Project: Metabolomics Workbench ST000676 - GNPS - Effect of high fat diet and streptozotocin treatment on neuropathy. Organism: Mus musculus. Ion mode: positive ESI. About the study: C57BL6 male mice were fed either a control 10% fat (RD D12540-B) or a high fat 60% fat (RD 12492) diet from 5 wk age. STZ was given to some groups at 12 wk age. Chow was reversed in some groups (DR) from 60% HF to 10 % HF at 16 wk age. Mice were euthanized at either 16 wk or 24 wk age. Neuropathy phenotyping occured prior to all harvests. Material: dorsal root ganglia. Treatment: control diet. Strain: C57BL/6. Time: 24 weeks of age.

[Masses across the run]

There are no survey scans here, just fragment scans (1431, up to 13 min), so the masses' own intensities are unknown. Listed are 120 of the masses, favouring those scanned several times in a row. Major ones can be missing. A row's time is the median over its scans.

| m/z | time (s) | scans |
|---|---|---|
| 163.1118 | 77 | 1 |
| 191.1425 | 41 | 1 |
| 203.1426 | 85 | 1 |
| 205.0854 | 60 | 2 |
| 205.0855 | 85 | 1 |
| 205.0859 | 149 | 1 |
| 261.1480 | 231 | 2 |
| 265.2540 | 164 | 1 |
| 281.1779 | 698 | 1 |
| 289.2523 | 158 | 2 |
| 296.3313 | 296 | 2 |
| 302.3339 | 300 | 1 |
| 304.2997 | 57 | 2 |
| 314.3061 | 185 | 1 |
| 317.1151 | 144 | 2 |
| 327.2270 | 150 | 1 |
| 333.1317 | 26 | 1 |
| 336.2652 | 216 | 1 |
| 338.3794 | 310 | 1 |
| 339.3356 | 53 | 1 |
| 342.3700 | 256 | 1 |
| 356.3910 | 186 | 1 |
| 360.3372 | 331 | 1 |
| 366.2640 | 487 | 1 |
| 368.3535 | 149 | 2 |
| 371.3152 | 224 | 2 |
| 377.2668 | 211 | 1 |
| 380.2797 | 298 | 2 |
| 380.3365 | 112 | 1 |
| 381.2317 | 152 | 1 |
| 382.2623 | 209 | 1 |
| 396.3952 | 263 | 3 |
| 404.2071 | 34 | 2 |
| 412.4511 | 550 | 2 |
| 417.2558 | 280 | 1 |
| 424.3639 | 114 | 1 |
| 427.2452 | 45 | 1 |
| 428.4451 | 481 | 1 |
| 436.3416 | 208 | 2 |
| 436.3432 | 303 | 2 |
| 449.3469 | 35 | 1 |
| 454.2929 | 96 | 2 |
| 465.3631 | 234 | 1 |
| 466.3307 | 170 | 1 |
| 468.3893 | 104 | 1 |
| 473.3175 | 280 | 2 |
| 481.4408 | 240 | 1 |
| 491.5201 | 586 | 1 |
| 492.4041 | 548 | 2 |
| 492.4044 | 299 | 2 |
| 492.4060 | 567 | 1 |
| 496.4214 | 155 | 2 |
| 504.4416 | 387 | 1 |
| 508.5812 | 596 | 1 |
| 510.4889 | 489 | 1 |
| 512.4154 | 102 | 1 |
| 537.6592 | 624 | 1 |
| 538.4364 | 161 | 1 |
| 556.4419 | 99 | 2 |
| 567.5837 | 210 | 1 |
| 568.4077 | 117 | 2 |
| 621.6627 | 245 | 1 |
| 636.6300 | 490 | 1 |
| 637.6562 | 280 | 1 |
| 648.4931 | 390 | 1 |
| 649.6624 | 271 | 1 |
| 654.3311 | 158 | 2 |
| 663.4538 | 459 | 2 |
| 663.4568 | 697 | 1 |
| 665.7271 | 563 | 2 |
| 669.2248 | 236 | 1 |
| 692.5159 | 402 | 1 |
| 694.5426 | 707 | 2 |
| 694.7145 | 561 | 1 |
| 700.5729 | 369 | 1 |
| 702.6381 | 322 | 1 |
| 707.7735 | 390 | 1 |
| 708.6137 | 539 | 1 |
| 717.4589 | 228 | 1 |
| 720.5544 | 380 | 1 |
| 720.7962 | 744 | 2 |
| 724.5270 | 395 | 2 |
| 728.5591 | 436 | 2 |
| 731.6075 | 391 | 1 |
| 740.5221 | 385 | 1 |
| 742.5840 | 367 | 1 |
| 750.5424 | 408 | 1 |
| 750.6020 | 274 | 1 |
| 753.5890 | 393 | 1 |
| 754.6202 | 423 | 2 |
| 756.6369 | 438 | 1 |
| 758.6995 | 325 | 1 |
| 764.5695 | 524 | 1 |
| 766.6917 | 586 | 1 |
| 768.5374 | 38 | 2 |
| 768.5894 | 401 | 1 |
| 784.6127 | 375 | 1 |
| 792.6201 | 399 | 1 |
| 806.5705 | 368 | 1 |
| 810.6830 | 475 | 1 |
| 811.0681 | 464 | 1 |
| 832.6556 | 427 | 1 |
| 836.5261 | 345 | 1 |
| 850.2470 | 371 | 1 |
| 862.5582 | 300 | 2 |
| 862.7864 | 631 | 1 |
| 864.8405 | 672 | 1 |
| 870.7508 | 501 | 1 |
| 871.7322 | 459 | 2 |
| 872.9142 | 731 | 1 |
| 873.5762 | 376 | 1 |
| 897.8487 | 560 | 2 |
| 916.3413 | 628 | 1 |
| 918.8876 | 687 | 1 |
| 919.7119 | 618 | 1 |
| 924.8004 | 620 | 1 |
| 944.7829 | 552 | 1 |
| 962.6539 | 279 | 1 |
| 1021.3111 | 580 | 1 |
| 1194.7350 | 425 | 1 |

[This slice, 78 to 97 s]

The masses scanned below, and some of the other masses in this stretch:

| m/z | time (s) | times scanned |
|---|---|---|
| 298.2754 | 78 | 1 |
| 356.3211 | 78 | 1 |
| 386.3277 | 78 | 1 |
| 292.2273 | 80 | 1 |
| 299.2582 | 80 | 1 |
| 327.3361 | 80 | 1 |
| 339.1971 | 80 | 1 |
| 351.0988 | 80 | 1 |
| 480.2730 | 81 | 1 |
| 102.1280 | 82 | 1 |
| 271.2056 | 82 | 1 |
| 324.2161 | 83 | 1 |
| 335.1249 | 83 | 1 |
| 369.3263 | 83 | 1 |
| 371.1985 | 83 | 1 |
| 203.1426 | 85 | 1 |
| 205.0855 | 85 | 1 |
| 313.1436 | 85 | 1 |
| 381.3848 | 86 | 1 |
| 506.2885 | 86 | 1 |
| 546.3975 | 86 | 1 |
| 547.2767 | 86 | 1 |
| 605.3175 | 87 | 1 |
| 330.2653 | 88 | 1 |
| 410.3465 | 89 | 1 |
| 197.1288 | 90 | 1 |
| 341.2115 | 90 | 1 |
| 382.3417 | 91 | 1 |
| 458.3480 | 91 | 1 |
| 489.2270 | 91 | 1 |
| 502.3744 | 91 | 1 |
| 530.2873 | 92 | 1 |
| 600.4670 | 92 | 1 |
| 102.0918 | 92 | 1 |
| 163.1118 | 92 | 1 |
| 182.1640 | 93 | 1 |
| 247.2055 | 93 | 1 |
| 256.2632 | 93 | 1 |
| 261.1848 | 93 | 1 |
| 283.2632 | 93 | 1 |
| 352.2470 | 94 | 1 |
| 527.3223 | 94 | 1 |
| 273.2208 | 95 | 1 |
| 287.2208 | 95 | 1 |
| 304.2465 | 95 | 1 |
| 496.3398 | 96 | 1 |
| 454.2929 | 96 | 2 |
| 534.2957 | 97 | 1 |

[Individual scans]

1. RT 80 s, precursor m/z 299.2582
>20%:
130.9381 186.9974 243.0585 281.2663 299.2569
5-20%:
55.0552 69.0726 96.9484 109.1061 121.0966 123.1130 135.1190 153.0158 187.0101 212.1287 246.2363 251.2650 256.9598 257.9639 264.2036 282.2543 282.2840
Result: Tentative composition C18H35O3+.

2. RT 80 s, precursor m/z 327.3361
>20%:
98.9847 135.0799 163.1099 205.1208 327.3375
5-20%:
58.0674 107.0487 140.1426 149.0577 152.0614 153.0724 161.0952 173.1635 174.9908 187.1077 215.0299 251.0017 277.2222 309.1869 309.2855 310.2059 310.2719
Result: Small ions: 140.1426 C9H18N+.

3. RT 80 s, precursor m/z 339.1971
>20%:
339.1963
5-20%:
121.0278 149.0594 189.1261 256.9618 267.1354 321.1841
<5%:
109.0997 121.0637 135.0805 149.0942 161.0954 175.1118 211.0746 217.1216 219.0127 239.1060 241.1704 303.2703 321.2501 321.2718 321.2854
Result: Tentative composition C22H27O3+. A better scan would help confirm this. (p = 0.89).
Fragment ions: 339.1963: C22H27O3+ (precursor) | 321.1841: C22H25O2+ | 239.1060: C16H15O2+ | 217.1216: C14H17O2+ | 211.0746: C14H11O2+ | 175.1118: C12H15O+ | 161.0954: C11H13O+ | 149.0594: C9H9O2+ | 135.0805: C9H11O+ | 121.0278: C7H5O2+

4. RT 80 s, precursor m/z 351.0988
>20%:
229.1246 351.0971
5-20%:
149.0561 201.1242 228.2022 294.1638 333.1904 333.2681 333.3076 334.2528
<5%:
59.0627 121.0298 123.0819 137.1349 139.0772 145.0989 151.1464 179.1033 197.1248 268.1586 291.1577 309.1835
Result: Tentative composition C19H20KO4+. Another ion of the same compound would help confirm this.

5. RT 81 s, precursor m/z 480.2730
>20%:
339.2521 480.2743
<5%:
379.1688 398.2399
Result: Composition C22H43NO8P+; not identified further. (p = 0.92). Class: Glycerophospholipids. A better scan would help confirm this.
Fragment ions: 480.2743: C22H43NO8P+ (precursor) | 339.2521: C20H35O4+

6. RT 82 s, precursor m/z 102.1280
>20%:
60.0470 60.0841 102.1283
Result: Tentative composition C6H16N+.

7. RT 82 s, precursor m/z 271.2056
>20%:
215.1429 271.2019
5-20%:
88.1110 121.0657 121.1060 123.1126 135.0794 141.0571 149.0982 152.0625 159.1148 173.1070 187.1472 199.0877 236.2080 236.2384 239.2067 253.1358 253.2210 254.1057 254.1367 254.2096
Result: Losses from the precursor: C4H8 to 215.1429. Small ions: 121.0657 C8H9O+.

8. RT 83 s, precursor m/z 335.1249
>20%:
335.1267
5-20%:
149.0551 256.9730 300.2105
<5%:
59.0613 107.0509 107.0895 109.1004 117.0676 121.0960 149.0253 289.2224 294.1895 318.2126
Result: Composition C19H20NaO4+; not identified further. Another ion of the same compound would help confirm this.

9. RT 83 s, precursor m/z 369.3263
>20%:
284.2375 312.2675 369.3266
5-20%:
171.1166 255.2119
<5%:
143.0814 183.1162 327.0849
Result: Likely formula C25H40N2 ([M+H]+, ion C25H41N2+). (p = 0.88).
Fragment ions: 369.3266: C25H41N2+ (precursor) | 312.2675: C22H34N+ | 284.2375: C20H30N+ | 255.2119: C19H27+ | 183.1162: C14H15+ | 171.1166: C13H15+

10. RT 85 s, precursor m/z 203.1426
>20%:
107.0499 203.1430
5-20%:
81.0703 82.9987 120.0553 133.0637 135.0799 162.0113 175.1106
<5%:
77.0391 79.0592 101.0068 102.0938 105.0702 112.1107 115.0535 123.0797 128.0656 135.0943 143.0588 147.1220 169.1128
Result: Composition C14H19O+; not identified further. A better scan would help confirm this. (p = 0.91).
Ranked candidates for C14H20O2 [M+H-H2O]+: 1-(4-ethoxyphenyl)cyclohexan-1-ol, CCOc1ccc(C2(O)CCCCC2)cc1: 0.22 | none of these: 0.78
Fragment ions: 203.1430: C14H19O+ (precursor) | 135.0799: C9H11O+ | 123.0797: C8H11O+ | 115.0535: C9H7+ | 107.0499: C7H7O+ | 105.0702: C8H9+ | 81.0703: C6H9+ | 77.0391: C6H5+

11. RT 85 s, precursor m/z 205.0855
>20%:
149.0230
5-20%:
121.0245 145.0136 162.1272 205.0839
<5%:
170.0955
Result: Composition C12H13O3+; not identified further. A better scan would help confirm this. (p = 0.98).
Ranked candidates for C12H14O4 [M+H-H2O]+: Diethyl phthalate, CCOC(=O)c1ccccc1C(=O)OCC: 0.23 | none of these: 0.77
Fragment ions: 205.0839: C12H13O3+ (precursor) | 149.0230: C8H5O3+

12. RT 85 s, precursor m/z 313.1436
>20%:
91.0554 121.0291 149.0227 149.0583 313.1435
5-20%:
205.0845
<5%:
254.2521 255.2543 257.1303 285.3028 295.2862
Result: Composition C19H21O4+; not identified further. A better scan would help confirm this.

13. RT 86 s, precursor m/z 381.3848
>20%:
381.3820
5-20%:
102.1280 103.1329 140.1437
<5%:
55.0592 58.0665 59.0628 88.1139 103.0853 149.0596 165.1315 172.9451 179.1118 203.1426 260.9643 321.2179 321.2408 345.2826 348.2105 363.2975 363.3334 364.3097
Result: Small ions: 140.1437 C9H18N+, 102.1280 C6H16N+.

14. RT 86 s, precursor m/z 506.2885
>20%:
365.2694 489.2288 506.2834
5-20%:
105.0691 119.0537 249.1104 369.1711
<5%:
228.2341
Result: Losses from the precursor: C2H8NO4P to 365.2694. Small ions: 105.0691 C8H9+.

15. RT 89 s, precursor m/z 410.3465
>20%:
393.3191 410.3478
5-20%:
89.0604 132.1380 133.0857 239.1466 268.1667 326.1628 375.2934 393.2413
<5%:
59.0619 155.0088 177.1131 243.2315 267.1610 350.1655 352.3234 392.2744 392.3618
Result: Likely formula C21H44O6 ([M+NH4]+, ion C21H48NO6+). (p = 0.92). Class: Organooxygen compounds. A better scan would help confirm this.
Ranked candidates for C21H44O6 [M+NH4]+: 2-[2-[2-[2-(2-undecoxyethoxy)ethoxy]ethoxy]ethoxy]ethanol, CCCCCCCCCCCOCCOCCOCCOCCOCCO: 0.42 | CCCCCCCC(C)CCOCCOCCOCCOCCOCCO: 0.03 | CC(C)CCCCCCCCOCCOCCOCCOCCOCCO: 0.03 | none of these: 0.52
Fragment ions: 410.3478: C21H48NO6+ (precursor) | 393.3191: C21H45O6+

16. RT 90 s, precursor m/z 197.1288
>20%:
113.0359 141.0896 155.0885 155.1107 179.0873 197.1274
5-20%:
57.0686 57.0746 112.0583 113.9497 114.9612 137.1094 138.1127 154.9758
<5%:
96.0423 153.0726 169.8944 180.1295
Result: Tentative composition C10H17N2O2+. A better scan would help confirm this.

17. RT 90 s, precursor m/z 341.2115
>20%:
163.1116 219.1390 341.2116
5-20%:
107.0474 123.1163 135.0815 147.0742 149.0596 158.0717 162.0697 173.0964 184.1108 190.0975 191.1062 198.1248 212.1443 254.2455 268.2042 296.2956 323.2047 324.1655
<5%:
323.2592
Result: Likely formula C22H28O3 ([M+H]+, ion C22H29O3+). (p = 0.73).
Fragment ions: 341.2116: C22H29O3+ (precursor) | 219.1390: C14H19O2+ | 191.1062: C12H15O2+ | 173.0964: C12H13O+ | 163.1116: C11H15O+ | 149.0596: C9H9O2+ | 123.1163: C9H15+

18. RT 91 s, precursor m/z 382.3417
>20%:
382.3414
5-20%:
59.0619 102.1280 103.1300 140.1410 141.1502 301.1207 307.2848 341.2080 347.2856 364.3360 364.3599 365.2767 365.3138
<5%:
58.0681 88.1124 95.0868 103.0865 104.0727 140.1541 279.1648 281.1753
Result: Losses from the precursor: NH3 to 365.3138. Small ions: 103.0865 C4H11N2O+, 102.1280 C6H16N+, 88.1124 C5H14N+.

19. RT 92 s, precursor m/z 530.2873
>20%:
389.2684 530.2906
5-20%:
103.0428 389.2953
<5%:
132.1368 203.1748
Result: Tentative composition C26H45NO8P+. A better scan would help confirm this. (p = 0.75).
Fragment ions: 530.2906: C26H45NO8P+ (precursor) | 389.2684: C24H37O4+

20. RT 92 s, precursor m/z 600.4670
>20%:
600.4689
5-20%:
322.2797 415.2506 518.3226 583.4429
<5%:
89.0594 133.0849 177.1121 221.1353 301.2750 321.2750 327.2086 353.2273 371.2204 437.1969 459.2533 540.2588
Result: Composition C30H66NO10+; not identified further. A better scan would help confirm this.

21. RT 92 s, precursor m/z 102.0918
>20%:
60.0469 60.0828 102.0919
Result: Tentative composition C5H12NO+.

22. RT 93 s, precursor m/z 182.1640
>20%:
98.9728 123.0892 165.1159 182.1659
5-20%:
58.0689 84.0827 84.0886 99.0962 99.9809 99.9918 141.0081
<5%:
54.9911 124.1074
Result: Tentative composition C10H20N3+. A better scan would help confirm this.

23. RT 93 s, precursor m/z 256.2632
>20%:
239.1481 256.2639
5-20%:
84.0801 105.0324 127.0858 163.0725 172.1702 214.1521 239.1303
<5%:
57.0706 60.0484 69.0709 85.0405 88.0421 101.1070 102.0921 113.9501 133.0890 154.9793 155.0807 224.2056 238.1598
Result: Small ions: 172.1702 C10H22NO+, 102.0921 C5H12NO+, 84.0801 C5H10N+, 69.0709 C5H9+, 57.0706 C4H9+.

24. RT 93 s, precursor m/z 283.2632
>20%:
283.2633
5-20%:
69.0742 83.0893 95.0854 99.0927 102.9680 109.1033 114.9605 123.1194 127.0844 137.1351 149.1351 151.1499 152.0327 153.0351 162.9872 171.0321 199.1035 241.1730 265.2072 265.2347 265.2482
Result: Tentative composition C18H35O2+.

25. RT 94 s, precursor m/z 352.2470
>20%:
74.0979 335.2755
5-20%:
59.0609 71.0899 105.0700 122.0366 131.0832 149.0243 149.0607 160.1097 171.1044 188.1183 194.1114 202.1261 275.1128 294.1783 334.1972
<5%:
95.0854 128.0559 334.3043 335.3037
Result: Composition C20H34NO4+; not identified further. A better scan would help confirm this.

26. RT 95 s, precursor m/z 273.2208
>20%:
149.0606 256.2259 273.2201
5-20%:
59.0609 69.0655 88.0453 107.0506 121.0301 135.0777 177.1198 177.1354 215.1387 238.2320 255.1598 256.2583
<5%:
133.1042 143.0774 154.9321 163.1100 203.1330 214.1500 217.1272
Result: Tentative composition C19H29O+. A better scan would help confirm this.

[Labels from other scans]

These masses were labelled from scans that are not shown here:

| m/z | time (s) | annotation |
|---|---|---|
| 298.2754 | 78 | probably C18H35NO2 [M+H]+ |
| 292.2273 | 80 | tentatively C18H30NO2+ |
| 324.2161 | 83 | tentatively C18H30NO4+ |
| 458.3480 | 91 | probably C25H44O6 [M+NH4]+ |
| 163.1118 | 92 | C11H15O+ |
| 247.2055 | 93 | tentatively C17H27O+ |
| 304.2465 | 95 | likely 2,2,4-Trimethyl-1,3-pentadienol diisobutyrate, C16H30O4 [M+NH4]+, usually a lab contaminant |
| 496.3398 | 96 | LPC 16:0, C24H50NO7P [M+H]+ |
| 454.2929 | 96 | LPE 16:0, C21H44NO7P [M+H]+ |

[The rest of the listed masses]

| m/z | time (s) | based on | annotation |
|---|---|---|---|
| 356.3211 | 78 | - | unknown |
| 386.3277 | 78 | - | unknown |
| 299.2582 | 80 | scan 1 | tentatively C18H35O3+ |
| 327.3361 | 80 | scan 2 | unknown |
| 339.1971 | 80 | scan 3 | tentatively C22H27O3+ |
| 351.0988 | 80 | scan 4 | tentatively C19H20KO4+ |
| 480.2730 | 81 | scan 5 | probably C22H43NO8P+ |
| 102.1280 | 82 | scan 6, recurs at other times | tentatively C6H16N+ (perhaps background, or a peak's tail) |
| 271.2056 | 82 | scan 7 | unknown |
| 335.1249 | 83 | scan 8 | probably C19H20NaO4+ |
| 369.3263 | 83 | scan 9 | probably C25H40N2 [M+H]+ |
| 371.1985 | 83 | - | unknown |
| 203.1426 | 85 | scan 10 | probably C14H19O+ |
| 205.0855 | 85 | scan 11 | probably C12H13O3+ |
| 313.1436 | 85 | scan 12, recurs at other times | probably C19H21O4+ (perhaps background, or a peak's tail) |
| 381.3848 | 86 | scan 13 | unknown |
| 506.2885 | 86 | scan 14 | unknown |
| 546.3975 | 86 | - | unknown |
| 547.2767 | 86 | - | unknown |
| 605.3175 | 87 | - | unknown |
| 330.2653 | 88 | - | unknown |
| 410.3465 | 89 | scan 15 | probably C21H44O6 [M+NH4]+ |
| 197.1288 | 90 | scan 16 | tentatively C10H17N2O2+ |
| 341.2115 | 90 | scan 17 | probably C22H28O3 [M+H]+ |
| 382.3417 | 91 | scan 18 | unknown |
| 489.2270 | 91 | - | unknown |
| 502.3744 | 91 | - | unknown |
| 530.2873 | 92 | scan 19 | tentatively C26H45NO8P+ |
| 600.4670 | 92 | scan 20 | probably C30H66NO10+, in a PEG-type series, so probably a contaminant |
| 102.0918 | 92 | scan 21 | tentatively C5H12NO+ |
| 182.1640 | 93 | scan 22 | tentatively C10H20N3+ |
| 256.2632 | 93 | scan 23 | unknown |
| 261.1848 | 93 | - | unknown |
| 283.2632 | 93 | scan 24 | tentatively C18H35O2+ |
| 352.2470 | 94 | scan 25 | probably C20H34NO4+ |
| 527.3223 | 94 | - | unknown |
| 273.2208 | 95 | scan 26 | tentatively C19H29O+ |
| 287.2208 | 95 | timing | probably [M+H]+ of the molecule that gives 304.2465 (C16H30O4), usually a lab contaminant |
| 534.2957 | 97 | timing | probably [M+K]+ of the molecule that gives 496.3398 (LPC 16:0) |

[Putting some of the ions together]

- At 95 s, 2 masses probably come from one molecule, likely 2,2,4-Trimethyl-1,3-pentadienol diisobutyrate (C16H30O4), usually a lab contaminant: 304.2465 [M+NH4]+ and 287.2208 [M+H]+.
- At 96 s, 2 masses probably come from one molecule, LPC 16:0 (C24H50NO7P): 496.3398 [M+H]+ and 534.2957 [M+K]+.